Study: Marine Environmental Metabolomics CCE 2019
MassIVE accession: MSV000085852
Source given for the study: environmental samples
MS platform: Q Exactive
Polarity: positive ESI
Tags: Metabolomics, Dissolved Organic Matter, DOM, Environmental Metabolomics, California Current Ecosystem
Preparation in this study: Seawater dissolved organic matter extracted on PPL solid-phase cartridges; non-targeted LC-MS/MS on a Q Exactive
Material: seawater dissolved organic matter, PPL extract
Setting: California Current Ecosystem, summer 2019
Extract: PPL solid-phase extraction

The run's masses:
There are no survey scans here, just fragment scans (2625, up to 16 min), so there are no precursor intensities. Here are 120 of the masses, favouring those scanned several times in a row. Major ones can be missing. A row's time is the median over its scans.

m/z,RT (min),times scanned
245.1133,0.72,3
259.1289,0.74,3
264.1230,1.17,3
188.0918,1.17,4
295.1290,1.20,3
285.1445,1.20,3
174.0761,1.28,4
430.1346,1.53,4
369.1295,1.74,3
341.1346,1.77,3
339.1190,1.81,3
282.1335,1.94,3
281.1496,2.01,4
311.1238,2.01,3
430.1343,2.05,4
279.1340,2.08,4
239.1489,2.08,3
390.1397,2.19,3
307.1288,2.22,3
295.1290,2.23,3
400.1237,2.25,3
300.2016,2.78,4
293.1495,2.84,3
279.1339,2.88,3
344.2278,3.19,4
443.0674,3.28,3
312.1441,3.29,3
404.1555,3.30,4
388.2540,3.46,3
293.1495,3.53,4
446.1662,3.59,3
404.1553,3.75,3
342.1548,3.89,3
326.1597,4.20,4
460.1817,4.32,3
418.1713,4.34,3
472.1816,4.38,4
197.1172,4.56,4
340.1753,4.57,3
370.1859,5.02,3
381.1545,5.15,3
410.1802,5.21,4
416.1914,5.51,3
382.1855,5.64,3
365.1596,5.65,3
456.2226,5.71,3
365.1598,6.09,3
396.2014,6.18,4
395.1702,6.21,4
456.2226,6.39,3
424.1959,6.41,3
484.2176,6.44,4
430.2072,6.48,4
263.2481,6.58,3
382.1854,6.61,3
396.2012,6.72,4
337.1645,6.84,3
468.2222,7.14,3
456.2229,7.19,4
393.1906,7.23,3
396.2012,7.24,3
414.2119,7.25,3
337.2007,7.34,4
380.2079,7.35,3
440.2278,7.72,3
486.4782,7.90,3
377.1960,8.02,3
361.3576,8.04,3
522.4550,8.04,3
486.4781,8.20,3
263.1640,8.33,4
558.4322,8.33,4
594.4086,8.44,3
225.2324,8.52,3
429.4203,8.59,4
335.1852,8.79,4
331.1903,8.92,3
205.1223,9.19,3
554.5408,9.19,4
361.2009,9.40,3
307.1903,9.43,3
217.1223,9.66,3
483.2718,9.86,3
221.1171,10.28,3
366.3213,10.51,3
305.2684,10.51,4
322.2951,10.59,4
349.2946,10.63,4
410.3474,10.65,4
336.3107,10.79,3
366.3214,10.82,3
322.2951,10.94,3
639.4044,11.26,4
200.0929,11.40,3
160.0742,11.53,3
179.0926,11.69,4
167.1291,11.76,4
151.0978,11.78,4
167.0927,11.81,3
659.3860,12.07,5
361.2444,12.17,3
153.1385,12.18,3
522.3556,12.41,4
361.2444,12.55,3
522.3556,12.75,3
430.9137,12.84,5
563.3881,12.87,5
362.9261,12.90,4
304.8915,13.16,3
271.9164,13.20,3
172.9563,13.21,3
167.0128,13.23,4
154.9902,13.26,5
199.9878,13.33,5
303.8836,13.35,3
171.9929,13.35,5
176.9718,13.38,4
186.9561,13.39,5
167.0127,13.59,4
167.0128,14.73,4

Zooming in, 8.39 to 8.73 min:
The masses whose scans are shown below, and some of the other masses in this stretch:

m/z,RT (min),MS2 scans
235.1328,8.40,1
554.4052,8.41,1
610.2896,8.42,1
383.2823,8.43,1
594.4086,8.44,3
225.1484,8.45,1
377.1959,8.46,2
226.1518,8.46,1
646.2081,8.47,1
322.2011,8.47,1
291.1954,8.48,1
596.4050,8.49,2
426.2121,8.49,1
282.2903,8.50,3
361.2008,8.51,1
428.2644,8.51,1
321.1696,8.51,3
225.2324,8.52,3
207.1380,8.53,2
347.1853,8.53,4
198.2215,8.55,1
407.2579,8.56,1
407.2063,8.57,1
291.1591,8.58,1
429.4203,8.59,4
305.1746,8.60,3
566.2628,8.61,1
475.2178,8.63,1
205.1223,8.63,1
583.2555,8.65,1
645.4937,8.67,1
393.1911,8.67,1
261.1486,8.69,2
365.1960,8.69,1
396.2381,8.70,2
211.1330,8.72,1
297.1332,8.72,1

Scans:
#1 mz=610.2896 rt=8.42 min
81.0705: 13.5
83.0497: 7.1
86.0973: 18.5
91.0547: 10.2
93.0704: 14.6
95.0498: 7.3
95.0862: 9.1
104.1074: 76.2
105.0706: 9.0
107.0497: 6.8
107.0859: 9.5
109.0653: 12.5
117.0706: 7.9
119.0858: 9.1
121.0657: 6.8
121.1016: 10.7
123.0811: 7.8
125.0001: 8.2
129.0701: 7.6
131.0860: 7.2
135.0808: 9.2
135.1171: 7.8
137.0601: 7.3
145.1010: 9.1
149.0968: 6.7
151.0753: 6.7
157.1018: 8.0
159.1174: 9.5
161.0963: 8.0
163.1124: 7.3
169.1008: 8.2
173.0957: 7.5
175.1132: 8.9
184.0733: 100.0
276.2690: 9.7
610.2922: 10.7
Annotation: Small ions: 163.1124 C11H15O+, 161.0963 C11H13O+, 159.1174 C12H15+, 157.1018 C12H13+, 149.0968 C10H13O+, 137.0601 C8H9O2+, 135.1171 C10H15+, 135.0808 C9H11O+, 131.0860 C10H11+, 129.0701 C10H9+, 123.0811 C8H11O+, 121.1016 C9H13+, 119.0858 C9H11+, 117.0706 C9H9+, 109.0653 C7H9O+, 107.0859 C8H11+, 107.0497 C7H7O+, 105.0706 C8H9+, 104.1074 C5H14NO+, 95.0862 C7H11+, 95.0498 C6H7O+, 93.0704 C7H9+, 91.0547 C7H7+, 83.0497 C5H7O+, 81.0705 C6H9+. Formula: undetermined. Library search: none.

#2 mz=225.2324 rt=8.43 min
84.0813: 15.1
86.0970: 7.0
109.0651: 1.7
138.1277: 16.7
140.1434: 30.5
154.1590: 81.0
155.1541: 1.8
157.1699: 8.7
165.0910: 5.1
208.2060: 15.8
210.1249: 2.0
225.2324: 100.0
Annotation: Likely formula C14H28N2 ([M+H]+, ion C14H29N2+).
Peak assignments:
84.0813 = C5H10N+
86.0970 = C5H12N+
138.1277 = C9H16N+ (C5H13N lost)
140.1434 = C9H18N+ (C5H11N lost)
154.1590 = C10H20N+ (C4H9N lost)
157.1699 = C9H21N2+ (C5H8 lost)
208.2060 = C14H26N+ (NH3 lost)
225.2324 = C14H29N2+ (precursor)

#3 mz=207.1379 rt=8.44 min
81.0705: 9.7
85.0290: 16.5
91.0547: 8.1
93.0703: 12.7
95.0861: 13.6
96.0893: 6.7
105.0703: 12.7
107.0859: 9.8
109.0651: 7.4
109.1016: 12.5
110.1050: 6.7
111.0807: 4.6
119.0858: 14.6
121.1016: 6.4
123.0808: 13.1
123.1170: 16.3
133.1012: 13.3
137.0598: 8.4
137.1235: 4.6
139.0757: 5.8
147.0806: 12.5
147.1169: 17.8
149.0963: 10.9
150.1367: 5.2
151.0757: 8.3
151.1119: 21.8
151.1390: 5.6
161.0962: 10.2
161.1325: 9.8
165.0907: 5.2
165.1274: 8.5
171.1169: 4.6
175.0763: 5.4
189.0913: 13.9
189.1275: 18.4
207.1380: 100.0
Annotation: Composition C13H19O2+; not identified further.
Peak assignments:
81.0705 = C6H9+
85.0290 = C4H5O2+
91.0547 = C7H7+
93.0703 = C7H9+
95.0861 = C7H11+
105.0703 = C8H9+
107.0859 = C8H11+
109.0651 = C7H9O+ (C6H10O lost)
109.1016 = C8H13+ (C5H6O2 lost)
111.0807 = C7H11O+ (C6H8O lost)
119.0858 = C9H11+ (C4H8O2 lost)
121.1016 = C9H13+ (C4H6O2 lost)
123.0808 = C8H11O+ (C5H8O lost)
123.1170 = C9H15+ (C4H4O2 lost)
133.1012 = C10H13+ (C3H6O2 lost)
137.0598 = C8H9O2+ (C5H10 lost)
139.0757 = C8H11O2+ (C5H8 lost)
147.0806 = C10H11O+ (C3H8O lost)
147.1169 = C11H15+ (C2H4O2 lost)
149.0963 = C10H13O+ (C3H6O lost)
151.0757 = C9H11O2+ (C4H8 lost)
151.1119 = C10H15O+ (C3H4O lost)
161.0962 = C11H13O+ (C2H6O lost)
161.1325 = C12H17+ (CH2O2 lost)
165.0907 = C10H13O2+ (C3H6 lost)
165.1274 = C11H17O+ (C2H2O lost)
171.1169 = C13H15+ (2 H2O lost)
189.1275 = C13H17O+ (H2O lost)
207.1380 = C13H19O2+ (precursor)

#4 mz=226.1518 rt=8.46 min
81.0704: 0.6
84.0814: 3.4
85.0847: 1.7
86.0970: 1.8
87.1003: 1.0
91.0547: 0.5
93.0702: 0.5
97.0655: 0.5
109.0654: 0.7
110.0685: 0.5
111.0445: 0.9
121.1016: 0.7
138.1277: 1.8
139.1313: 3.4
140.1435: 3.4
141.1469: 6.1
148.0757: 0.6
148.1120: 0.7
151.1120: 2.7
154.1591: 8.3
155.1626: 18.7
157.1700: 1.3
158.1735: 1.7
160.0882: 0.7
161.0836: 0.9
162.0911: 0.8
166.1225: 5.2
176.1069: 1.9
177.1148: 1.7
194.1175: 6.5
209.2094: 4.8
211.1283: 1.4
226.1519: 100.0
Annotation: Small ions: 157.1700 C9H21N2+, 154.1591 C10H20N+, 86.0970 C5H12N+, 84.0814 C5H10N+. Formula: undetermined. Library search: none.

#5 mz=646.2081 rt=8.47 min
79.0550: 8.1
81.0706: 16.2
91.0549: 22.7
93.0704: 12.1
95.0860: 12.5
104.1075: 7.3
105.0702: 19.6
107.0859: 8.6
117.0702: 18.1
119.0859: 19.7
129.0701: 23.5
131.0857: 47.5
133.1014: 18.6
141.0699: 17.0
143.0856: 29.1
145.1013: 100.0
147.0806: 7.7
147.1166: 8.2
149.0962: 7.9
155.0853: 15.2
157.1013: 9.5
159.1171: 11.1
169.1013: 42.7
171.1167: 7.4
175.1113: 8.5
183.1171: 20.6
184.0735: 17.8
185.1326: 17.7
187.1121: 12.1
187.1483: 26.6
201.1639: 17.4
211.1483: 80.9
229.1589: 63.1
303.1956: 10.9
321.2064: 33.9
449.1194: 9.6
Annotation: Small ions: 169.1013 C13H13+, 159.1171 C12H15+, 157.1013 C12H13+, 149.0962 C10H13O+, 147.0806 C10H11O+, 145.1013 C11H13+, 143.0856 C11H11+, 141.0699 C11H9+, 133.1014 C10H13+, 131.0857 C10H11+, 129.0701 C10H9+, 119.0859 C9H11+, 117.0702 C9H9+, 107.0859 C8H11+, 105.0702 C8H9+, 104.1075 C5H14NO+, 95.0860 C7H11+, 93.0704 C7H9+, 91.0549 C7H7+, 81.0706 C6H9+. Candidate ion formulas, none certain: C38H32NO9+ 0.15. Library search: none.

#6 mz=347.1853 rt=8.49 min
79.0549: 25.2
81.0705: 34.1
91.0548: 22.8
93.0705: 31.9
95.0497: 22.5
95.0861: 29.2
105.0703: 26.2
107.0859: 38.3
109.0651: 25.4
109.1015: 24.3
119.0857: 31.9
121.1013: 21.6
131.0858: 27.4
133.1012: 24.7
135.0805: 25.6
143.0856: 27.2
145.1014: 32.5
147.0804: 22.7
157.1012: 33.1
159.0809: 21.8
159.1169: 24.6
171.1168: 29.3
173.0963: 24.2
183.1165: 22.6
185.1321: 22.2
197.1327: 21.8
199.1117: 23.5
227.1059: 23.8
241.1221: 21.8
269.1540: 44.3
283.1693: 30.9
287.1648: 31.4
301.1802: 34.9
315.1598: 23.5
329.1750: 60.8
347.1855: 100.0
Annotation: Composition C20H27O5+; not identified further.
Peak assignments:
79.0549 = C6H7+
81.0705 = C6H9+
91.0548 = C7H7+
93.0705 = C7H9+
95.0497 = C6H7O+
95.0861 = C7H11+
105.0703 = C8H9+
107.0859 = C8H11+
109.0651 = C7H9O+
109.1015 = C8H13+
119.0857 = C9H11+
121.1013 = C9H13+
131.0858 = C10H11+
133.1012 = C10H13+
135.0805 = C9H11O+
143.0856 = C11H11+
145.1014 = C11H13+
147.0804 = C10H11O+
157.1012 = C12H13+
159.0809 = C11H11O+
159.1169 = C12H15+
171.1168 = C13H15+
173.0963 = C12H13O+
183.1165 = C14H15+
185.1321 = C14H17+
197.1327 = C15H17+
199.1117 = C14H15O+
241.1221 = C16H17O2+
269.1540 = C18H21O2+ (C2H6O3 lost)
283.1693 = C19H23O2+ (CH2O2 + H2O lost)
287.1648 = C18H23O3+ (C2H4O2 lost)
301.1802 = C19H25O3+ (CH2O2 lost)
315.1598 = C19H23O4+ (CH4O lost)
329.1750 = C20H25O4+ (H2O lost)
347.1855 = C20H27O5+ (precursor)

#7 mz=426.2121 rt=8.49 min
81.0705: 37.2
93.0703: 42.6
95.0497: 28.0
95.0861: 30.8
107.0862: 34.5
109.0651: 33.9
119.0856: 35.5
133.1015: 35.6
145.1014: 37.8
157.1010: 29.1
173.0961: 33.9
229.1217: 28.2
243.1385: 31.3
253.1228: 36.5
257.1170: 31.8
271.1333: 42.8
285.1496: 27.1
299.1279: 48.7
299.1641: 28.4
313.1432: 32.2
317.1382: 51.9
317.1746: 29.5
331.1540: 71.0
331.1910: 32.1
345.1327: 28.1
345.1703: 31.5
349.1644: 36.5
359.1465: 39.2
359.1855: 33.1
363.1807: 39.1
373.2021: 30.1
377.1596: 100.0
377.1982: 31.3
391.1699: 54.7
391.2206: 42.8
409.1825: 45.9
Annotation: Likely formula C21H28O8 ([M+NH4]+, ion C21H32NO8+).
Peak assignments:
81.0705 = C6H9+
93.0703 = C7H9+
95.0497 = C6H7O+
95.0861 = C7H11+
107.0862 = C8H11+
109.0651 = C7H9O+
119.0856 = C9H11+
133.1015 = C10H13+
145.1014 = C11H13+
157.1010 = C12H13+
173.0961 = C12H13O+
243.1385 = C16H19O2+
285.1496 = C18H21O3+
299.1279 = C18H19O4+
299.1641 = C19H23O3+
331.1910 = C20H27O4+ (CH5NO4 lost)
345.1703 = C20H25O5+
363.1807 = C20H27O6+ (CH5NO2 lost)
377.1596 = C20H25O7+

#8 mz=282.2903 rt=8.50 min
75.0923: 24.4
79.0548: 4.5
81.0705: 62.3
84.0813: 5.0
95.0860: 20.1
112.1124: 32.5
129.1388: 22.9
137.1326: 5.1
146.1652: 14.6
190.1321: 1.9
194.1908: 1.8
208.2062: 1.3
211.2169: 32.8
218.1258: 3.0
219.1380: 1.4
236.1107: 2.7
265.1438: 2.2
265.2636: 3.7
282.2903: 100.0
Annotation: Likely formula C17H35N3 ([M+H]+, ion C17H36N3+).
Peak assignments:
75.0923 = C3H11N2+
79.0548 = C6H7+
81.0705 = C6H9+
84.0813 = C5H10N+
95.0860 = C7H11+
112.1124 = C7H14N+
129.1388 = C7H17N2+
137.1326 = C10H17+
146.1652 = C7H20N3+
211.2169 = C13H27N2+ (C4H9N lost)
265.2636 = C17H33N2+ (NH3 lost)
282.2903 = C17H36N3+ (precursor)
Candidates for C17H35N3 [M+H]+, with the chance of each:
CC(C)=CCCC(C)=CCNCCCNCCCCN (in silico), p=8%
CC(C)=CCCC(C)=CCNCCCCNCCCN (in silico), p=6%
none of these, p=86%

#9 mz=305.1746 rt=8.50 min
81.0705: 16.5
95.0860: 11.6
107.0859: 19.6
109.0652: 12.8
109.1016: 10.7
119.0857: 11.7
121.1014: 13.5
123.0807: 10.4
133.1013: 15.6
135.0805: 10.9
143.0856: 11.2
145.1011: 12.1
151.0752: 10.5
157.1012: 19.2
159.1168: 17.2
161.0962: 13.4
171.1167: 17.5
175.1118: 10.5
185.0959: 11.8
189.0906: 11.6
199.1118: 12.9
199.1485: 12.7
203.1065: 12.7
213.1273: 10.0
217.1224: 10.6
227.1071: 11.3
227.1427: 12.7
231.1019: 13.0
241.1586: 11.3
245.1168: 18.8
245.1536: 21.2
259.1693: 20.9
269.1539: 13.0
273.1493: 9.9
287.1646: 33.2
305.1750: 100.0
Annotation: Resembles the [M+H]+ spectrum of parthenolide (C=C1C(=O)OC2C1CCC(C)=CCCC1(C)OC21, m/z 249.1485); the precursor differs by +C3H4O. That gives C18H24O4 ([M+H]+). The formula is firmer than the structure.
Peak assignments:
81.0705 = C6H9+
95.0860 = C7H11+
107.0859 = C8H11+
109.0652 = C7H9O+
109.1016 = C8H13+
119.0857 = C9H11+
121.1014 = C9H13+
123.0807 = C8H11O+
133.1013 = C10H13+
135.0805 = C9H11O+
143.0856 = C11H11+
145.1011 = C11H13+
151.0752 = C9H11O2+
157.1012 = C12H13+
159.1168 = C12H15+
161.0962 = C11H13O+
171.1167 = C13H15+
175.1118 = C12H15O+
185.0959 = C13H13O+
199.1118 = C14H15O+
203.1065 = C13H15O2+
213.1273 = C15H17O+ (C3H8O3 lost)
217.1224 = C14H17O2+ (C4H8O2 lost)
227.1071 = C15H15O2+
227.1427 = C16H19O+ (C2H6O3 lost)
231.1019 = C14H15O3+ (C4H10O lost)
241.1586 = C17H21O+ (CH2O2 + H2O lost)
245.1536 = C16H21O2+ (C2H4O2 lost)
259.1693 = C17H23O2+ (CH2O2 lost)
269.1539 = C18H21O2+ (2 H2O lost)
287.1646 = C18H23O3+ (H2O lost)
305.1750 = C18H25O4+ (precursor)

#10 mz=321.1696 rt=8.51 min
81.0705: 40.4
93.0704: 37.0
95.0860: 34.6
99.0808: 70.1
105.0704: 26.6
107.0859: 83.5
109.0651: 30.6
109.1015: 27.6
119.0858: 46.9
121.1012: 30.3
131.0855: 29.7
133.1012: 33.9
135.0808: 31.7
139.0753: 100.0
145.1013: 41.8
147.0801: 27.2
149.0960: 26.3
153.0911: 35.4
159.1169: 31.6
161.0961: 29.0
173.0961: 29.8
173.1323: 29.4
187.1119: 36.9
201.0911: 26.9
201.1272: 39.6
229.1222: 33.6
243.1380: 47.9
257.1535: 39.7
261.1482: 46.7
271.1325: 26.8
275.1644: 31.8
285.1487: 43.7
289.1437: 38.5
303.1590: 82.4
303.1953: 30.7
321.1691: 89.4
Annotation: Composition C18H25O5+; not identified further.
Peak assignments:
81.0705 = C6H9+
93.0704 = C7H9+
95.0860 = C7H11+
99.0808 = C6H11O+
105.0704 = C8H9+
107.0859 = C8H11+
109.0651 = C7H9O+
109.1015 = C8H13+
119.0858 = C9H11+
121.1012 = C9H13+
131.0855 = C10H11+
133.1012 = C10H13+
135.0808 = C9H11O+
139.0753 = C8H11O2+
145.1013 = C11H13+
147.0801 = C10H11O+
149.0960 = C10H13O+
153.0911 = C9H13O2+
159.1169 = C12H15+
161.0961 = C11H13O+
173.0961 = C12H13O+
173.1323 = C13H17+
187.1119 = C13H15O+
201.0911 = C13H13O2+
201.1272 = C14H17O+
229.1222 = C15H17O2+ (C3H8O3 lost)
243.1380 = C16H19O2+ (C2H6O3 lost)
257.1535 = C17H21O2+ (CH2O2 + H2O lost)
275.1644 = C17H23O3+ (CH2O2 lost)
285.1487 = C18H21O3+ (2 H2O lost)
289.1437 = C17H21O4+ (CH4O lost)
303.1590 = C18H23O4+ (H2O lost)
321.1691 = C18H25O5+ (precursor)

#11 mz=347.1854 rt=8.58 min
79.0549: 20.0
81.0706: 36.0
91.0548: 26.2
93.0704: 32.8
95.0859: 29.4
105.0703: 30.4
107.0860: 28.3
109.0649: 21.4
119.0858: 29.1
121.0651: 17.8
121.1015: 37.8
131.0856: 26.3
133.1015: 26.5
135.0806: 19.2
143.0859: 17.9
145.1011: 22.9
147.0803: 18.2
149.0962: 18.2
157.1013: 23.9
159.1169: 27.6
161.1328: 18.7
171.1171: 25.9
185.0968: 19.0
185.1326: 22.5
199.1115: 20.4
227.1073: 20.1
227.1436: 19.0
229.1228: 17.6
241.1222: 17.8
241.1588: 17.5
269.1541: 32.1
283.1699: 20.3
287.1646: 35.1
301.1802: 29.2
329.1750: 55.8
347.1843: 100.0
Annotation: Composition C20H27O5+; not identified further.
Peak assignments:
79.0549 = C6H7+
81.0706 = C6H9+
91.0548 = C7H7+
93.0704 = C7H9+
95.0859 = C7H11+
105.0703 = C8H9+
107.0860 = C8H11+
109.0649 = C7H9O+
119.0858 = C9H11+
121.0651 = C8H9O+
121.1015 = C9H13+
131.0856 = C10H11+
133.1015 = C10H13+
135.0806 = C9H11O+
143.0859 = C11H11+
145.1011 = C11H13+
147.0803 = C10H11O+
149.0962 = C10H13O+
157.1013 = C12H13+
159.1169 = C12H15+
161.1328 = C12H17+
171.1171 = C13H15+
185.0968 = C13H13O+
185.1326 = C14H17+
199.1115 = C14H15O+
227.1073 = C15H15O2+
227.1436 = C16H19O+
229.1228 = C15H17O2+
241.1222 = C16H17O2+
241.1588 = C17H21O+
269.1541 = C18H21O2+ (C2H6O3 lost)
283.1699 = C19H23O2+ (CH2O2 + H2O lost)
287.1646 = C18H23O3+ (C2H4O2 lost)
301.1802 = C19H25O3+ (CH2O2 lost)
329.1750 = C20H25O4+ (H2O lost)
347.1843 = C20H27O5+ (precursor)

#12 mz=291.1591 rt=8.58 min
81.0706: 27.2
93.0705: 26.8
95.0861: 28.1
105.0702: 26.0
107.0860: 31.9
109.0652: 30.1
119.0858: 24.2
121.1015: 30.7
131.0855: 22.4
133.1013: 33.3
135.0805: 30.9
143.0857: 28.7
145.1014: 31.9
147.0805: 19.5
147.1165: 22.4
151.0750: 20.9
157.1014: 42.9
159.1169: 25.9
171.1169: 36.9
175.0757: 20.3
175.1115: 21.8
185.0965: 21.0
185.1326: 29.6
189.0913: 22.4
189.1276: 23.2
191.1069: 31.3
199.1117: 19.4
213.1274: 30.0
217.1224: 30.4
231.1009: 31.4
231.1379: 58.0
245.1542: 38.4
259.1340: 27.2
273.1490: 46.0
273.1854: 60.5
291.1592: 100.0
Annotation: Composition C17H23O4+; not identified further.
Peak assignments:
81.0706 = C6H9+
93.0705 = C7H9+
95.0861 = C7H11+
105.0702 = C8H9+
107.0860 = C8H11+
109.0652 = C7H9O+
119.0858 = C9H11+
121.1015 = C9H13+
131.0855 = C10H11+
133.1013 = C10H13+
135.0805 = C9H11O+
143.0857 = C11H11+
145.1014 = C11H13+
147.0805 = C10H11O+
147.1165 = C11H15+
151.0750 = C9H11O2+
157.1014 = C12H13+
159.1169 = C12H15+
171.1169 = C13H15+
175.0757 = C11H11O2+
175.1115 = C12H15O+
185.0965 = C13H13O+
185.1326 = C14H17+
189.0913 = C12H13O2+
189.1276 = C13H17O+
191.1069 = C12H15O2+
199.1117 = C14H15O+ (C3H8O3 lost)
213.1274 = C15H17O+ (C2H6O3 lost)
217.1224 = C14H17O2+ (C3H6O2 lost)
231.1379 = C15H19O2+ (C2H4O2 lost)
245.1542 = C16H21O2+ (CH2O2 lost)
259.1340 = C16H19O3+ (CH4O lost)
273.1490 = C17H21O3+ (H2O lost)
291.1592 = C17H23O4+ (precursor)

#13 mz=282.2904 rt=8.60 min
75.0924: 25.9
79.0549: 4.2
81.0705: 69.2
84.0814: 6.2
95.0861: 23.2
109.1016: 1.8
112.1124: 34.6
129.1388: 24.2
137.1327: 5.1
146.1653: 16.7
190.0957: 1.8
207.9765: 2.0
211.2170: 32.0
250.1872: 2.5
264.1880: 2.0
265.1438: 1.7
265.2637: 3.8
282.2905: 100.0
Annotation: Likely formula C17H35N3 ([M+H]+, ion C17H36N3+).
Peak assignments:
75.0924 = C3H11N2+
79.0549 = C6H7+
81.0705 = C6H9+
84.0814 = C5H10N+
95.0861 = C7H11+
112.1124 = C7H14N+
129.1388 = C7H17N2+
137.1327 = C10H17+
146.1653 = C7H20N3+
211.2170 = C13H27N2+ (C4H9N lost)
265.2637 = C17H33N2+ (NH3 lost)
282.2905 = C17H36N3+ (precursor)
Candidates for C17H35N3 [M+H]+, with the chance of each:
CC(C)=CCCC(C)=CCNCCCNCCCCN (in silico), p=8%
CC(C)=CCCC(C)=CCNCCCCNCCCN (in silico), p=6%
none of these, p=86%

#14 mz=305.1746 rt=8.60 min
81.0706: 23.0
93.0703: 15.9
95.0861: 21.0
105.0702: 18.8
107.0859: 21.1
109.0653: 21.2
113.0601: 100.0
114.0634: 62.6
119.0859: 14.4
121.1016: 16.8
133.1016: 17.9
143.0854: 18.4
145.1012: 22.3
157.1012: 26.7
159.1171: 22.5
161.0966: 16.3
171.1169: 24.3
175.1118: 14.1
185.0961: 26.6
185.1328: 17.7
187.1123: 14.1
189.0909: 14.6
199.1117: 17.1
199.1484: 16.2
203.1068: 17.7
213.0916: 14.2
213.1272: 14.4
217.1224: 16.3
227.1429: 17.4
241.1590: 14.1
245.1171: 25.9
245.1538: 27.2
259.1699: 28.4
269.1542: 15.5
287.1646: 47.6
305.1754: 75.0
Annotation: Composition C18H25O4+; not identified further.
Peak assignments:
81.0706 = C6H9+
93.0703 = C7H9+
95.0861 = C7H11+
105.0702 = C8H9+
107.0859 = C8H11+
109.0653 = C7H9O+
113.0601 = C6H9O2+
119.0859 = C9H11+
121.1016 = C9H13+
133.1016 = C10H13+
143.0854 = C11H11+
145.1012 = C11H13+
157.1012 = C12H13+
159.1171 = C12H15+
161.0966 = C11H13O+
171.1169 = C13H15+
175.1118 = C12H15O+
185.0961 = C13H13O+
185.1328 = C14H17+
187.1123 = C13H15O+
189.0909 = C12H13O2+
199.1117 = C14H15O+
199.1484 = C15H19+
203.1068 = C13H15O2+
213.1272 = C15H17O+ (C3H8O3 lost)
217.1224 = C14H17O2+ (C4H8O2 lost)
227.1429 = C16H19O+ (C2H6O3 lost)
241.1590 = C17H21O+ (CH2O2 + H2O lost)
245.1171 = C15H17O3+ (C3H8O lost)
245.1538 = C16H21O2+ (C2H4O2 lost)
259.1699 = C17H23O2+ (CH2O2 lost)
269.1542 = C18H21O2+ (2 H2O lost)
287.1646 = C18H23O3+ (H2O lost)
305.1754 = C18H25O4+ (precursor)

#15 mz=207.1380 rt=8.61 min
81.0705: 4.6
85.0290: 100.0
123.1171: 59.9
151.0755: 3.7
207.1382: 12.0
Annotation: Composition C13H19O2+; not identified further.
Peak assignments:
81.0705 = C6H9+
85.0290 = C4H5O2+
123.1171 = C9H15+ (C4H4O2 lost)
207.1382 = C13H19O2+ (precursor)

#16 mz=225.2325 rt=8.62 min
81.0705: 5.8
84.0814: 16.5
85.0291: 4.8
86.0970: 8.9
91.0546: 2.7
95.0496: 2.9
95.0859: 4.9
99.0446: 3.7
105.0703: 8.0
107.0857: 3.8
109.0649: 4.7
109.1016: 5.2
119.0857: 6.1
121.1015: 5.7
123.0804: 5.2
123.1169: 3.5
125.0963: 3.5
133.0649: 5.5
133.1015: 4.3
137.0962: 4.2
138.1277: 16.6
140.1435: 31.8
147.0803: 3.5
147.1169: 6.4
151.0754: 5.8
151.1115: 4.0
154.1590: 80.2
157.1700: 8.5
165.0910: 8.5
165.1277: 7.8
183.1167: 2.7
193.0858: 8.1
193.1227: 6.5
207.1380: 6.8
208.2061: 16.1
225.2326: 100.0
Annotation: Likely formula C14H28N2 ([M+H]+, ion C14H29N2+).
Peak assignments:
81.0705 = C6H9+
84.0814 = C5H10N+
86.0970 = C5H12N+
95.0859 = C7H11+
105.0703 = C8H9+
107.0857 = C8H11+
109.1016 = C8H13+
119.0857 = C9H11+
121.1015 = C9H13+
123.1169 = C9H15+
138.1277 = C9H16N+ (C5H13N lost)
140.1435 = C9H18N+ (C5H11N lost)
154.1590 = C10H20N+ (C4H9N lost)
157.1700 = C9H21N2+ (C5H8 lost)
208.2061 = C14H26N+ (NH3 lost)
225.2326 = C14H29N2+ (precursor)

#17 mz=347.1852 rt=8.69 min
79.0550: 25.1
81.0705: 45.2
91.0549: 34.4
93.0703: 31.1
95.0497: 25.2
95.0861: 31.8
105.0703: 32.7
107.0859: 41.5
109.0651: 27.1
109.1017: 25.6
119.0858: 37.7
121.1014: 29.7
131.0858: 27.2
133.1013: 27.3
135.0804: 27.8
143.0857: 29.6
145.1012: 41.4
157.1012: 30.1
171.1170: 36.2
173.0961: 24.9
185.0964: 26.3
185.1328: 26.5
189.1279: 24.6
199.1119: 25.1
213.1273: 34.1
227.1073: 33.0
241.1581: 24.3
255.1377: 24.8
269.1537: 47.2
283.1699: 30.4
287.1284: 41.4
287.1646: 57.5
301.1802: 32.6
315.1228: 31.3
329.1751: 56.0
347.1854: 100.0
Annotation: Composition C20H27O5+; not identified further.
Peak assignments:
79.0550 = C6H7+
81.0705 = C6H9+
91.0549 = C7H7+
93.0703 = C7H9+
95.0497 = C6H7O+
95.0861 = C7H11+
105.0703 = C8H9+
107.0859 = C8H11+
109.0651 = C7H9O+
109.1017 = C8H13+
119.0858 = C9H11+
121.1014 = C9H13+
131.0858 = C10H11+
133.1013 = C10H13+
135.0804 = C9H11O+
143.0857 = C11H11+
145.1012 = C11H13+
157.1012 = C12H13+
171.1170 = C13H15+
173.0961 = C12H13O+
185.0964 = C13H13O+
185.1328 = C14H17+
189.1279 = C13H17O+
199.1119 = C14H15O+
213.1273 = C15H17O+
227.1073 = C15H15O2+
269.1537 = C18H21O2+ (C2H6O3 lost)
283.1699 = C19H23O2+ (CH2O2 + H2O lost)
287.1284 = C17H19O4+ (C3H8O lost)
287.1646 = C18H23O3+ (C2H4O2 lost)
301.1802 = C19H25O3+ (CH2O2 lost)
329.1751 = C20H25O4+ (H2O lost)
347.1854 = C20H27O5+ (precursor)

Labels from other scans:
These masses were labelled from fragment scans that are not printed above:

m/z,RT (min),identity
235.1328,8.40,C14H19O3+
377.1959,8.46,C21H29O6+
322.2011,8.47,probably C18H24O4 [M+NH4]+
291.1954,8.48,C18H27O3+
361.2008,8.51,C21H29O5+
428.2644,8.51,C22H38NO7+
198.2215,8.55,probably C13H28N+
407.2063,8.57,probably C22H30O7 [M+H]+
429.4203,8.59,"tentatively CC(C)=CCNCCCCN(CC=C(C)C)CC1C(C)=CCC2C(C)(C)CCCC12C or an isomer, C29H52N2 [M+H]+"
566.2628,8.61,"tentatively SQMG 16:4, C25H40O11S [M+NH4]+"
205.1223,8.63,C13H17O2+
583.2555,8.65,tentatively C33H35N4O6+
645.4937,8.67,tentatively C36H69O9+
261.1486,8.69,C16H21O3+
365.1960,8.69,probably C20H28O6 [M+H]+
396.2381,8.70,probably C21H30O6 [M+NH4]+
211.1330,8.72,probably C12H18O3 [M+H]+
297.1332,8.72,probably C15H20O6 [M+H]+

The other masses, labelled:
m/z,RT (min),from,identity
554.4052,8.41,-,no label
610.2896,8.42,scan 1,no label
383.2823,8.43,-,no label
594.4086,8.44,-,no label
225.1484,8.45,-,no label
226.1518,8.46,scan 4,no label
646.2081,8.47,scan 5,no label
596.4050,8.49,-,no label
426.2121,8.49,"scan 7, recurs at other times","probably C21H28O8 [M+NH4]+ (perhaps background, or a peak's tail)"
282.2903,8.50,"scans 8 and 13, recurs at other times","probably C17H35N3 [M+H]+ (perhaps background, or a peak's tail)"
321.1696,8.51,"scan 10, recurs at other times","C18H25O5+ (perhaps background, or a peak's tail)"
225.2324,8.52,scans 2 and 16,probably C14H28N2 [M+H]+
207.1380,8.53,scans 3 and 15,C13H19O2+
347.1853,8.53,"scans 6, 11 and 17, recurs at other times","C20H27O5+ (perhaps background, or a peak's tail)"
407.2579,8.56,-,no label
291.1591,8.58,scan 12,C17H23O4+
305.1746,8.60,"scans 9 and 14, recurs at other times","probably C18H24O4 [M+H]+ (perhaps background, or a peak's tail)"
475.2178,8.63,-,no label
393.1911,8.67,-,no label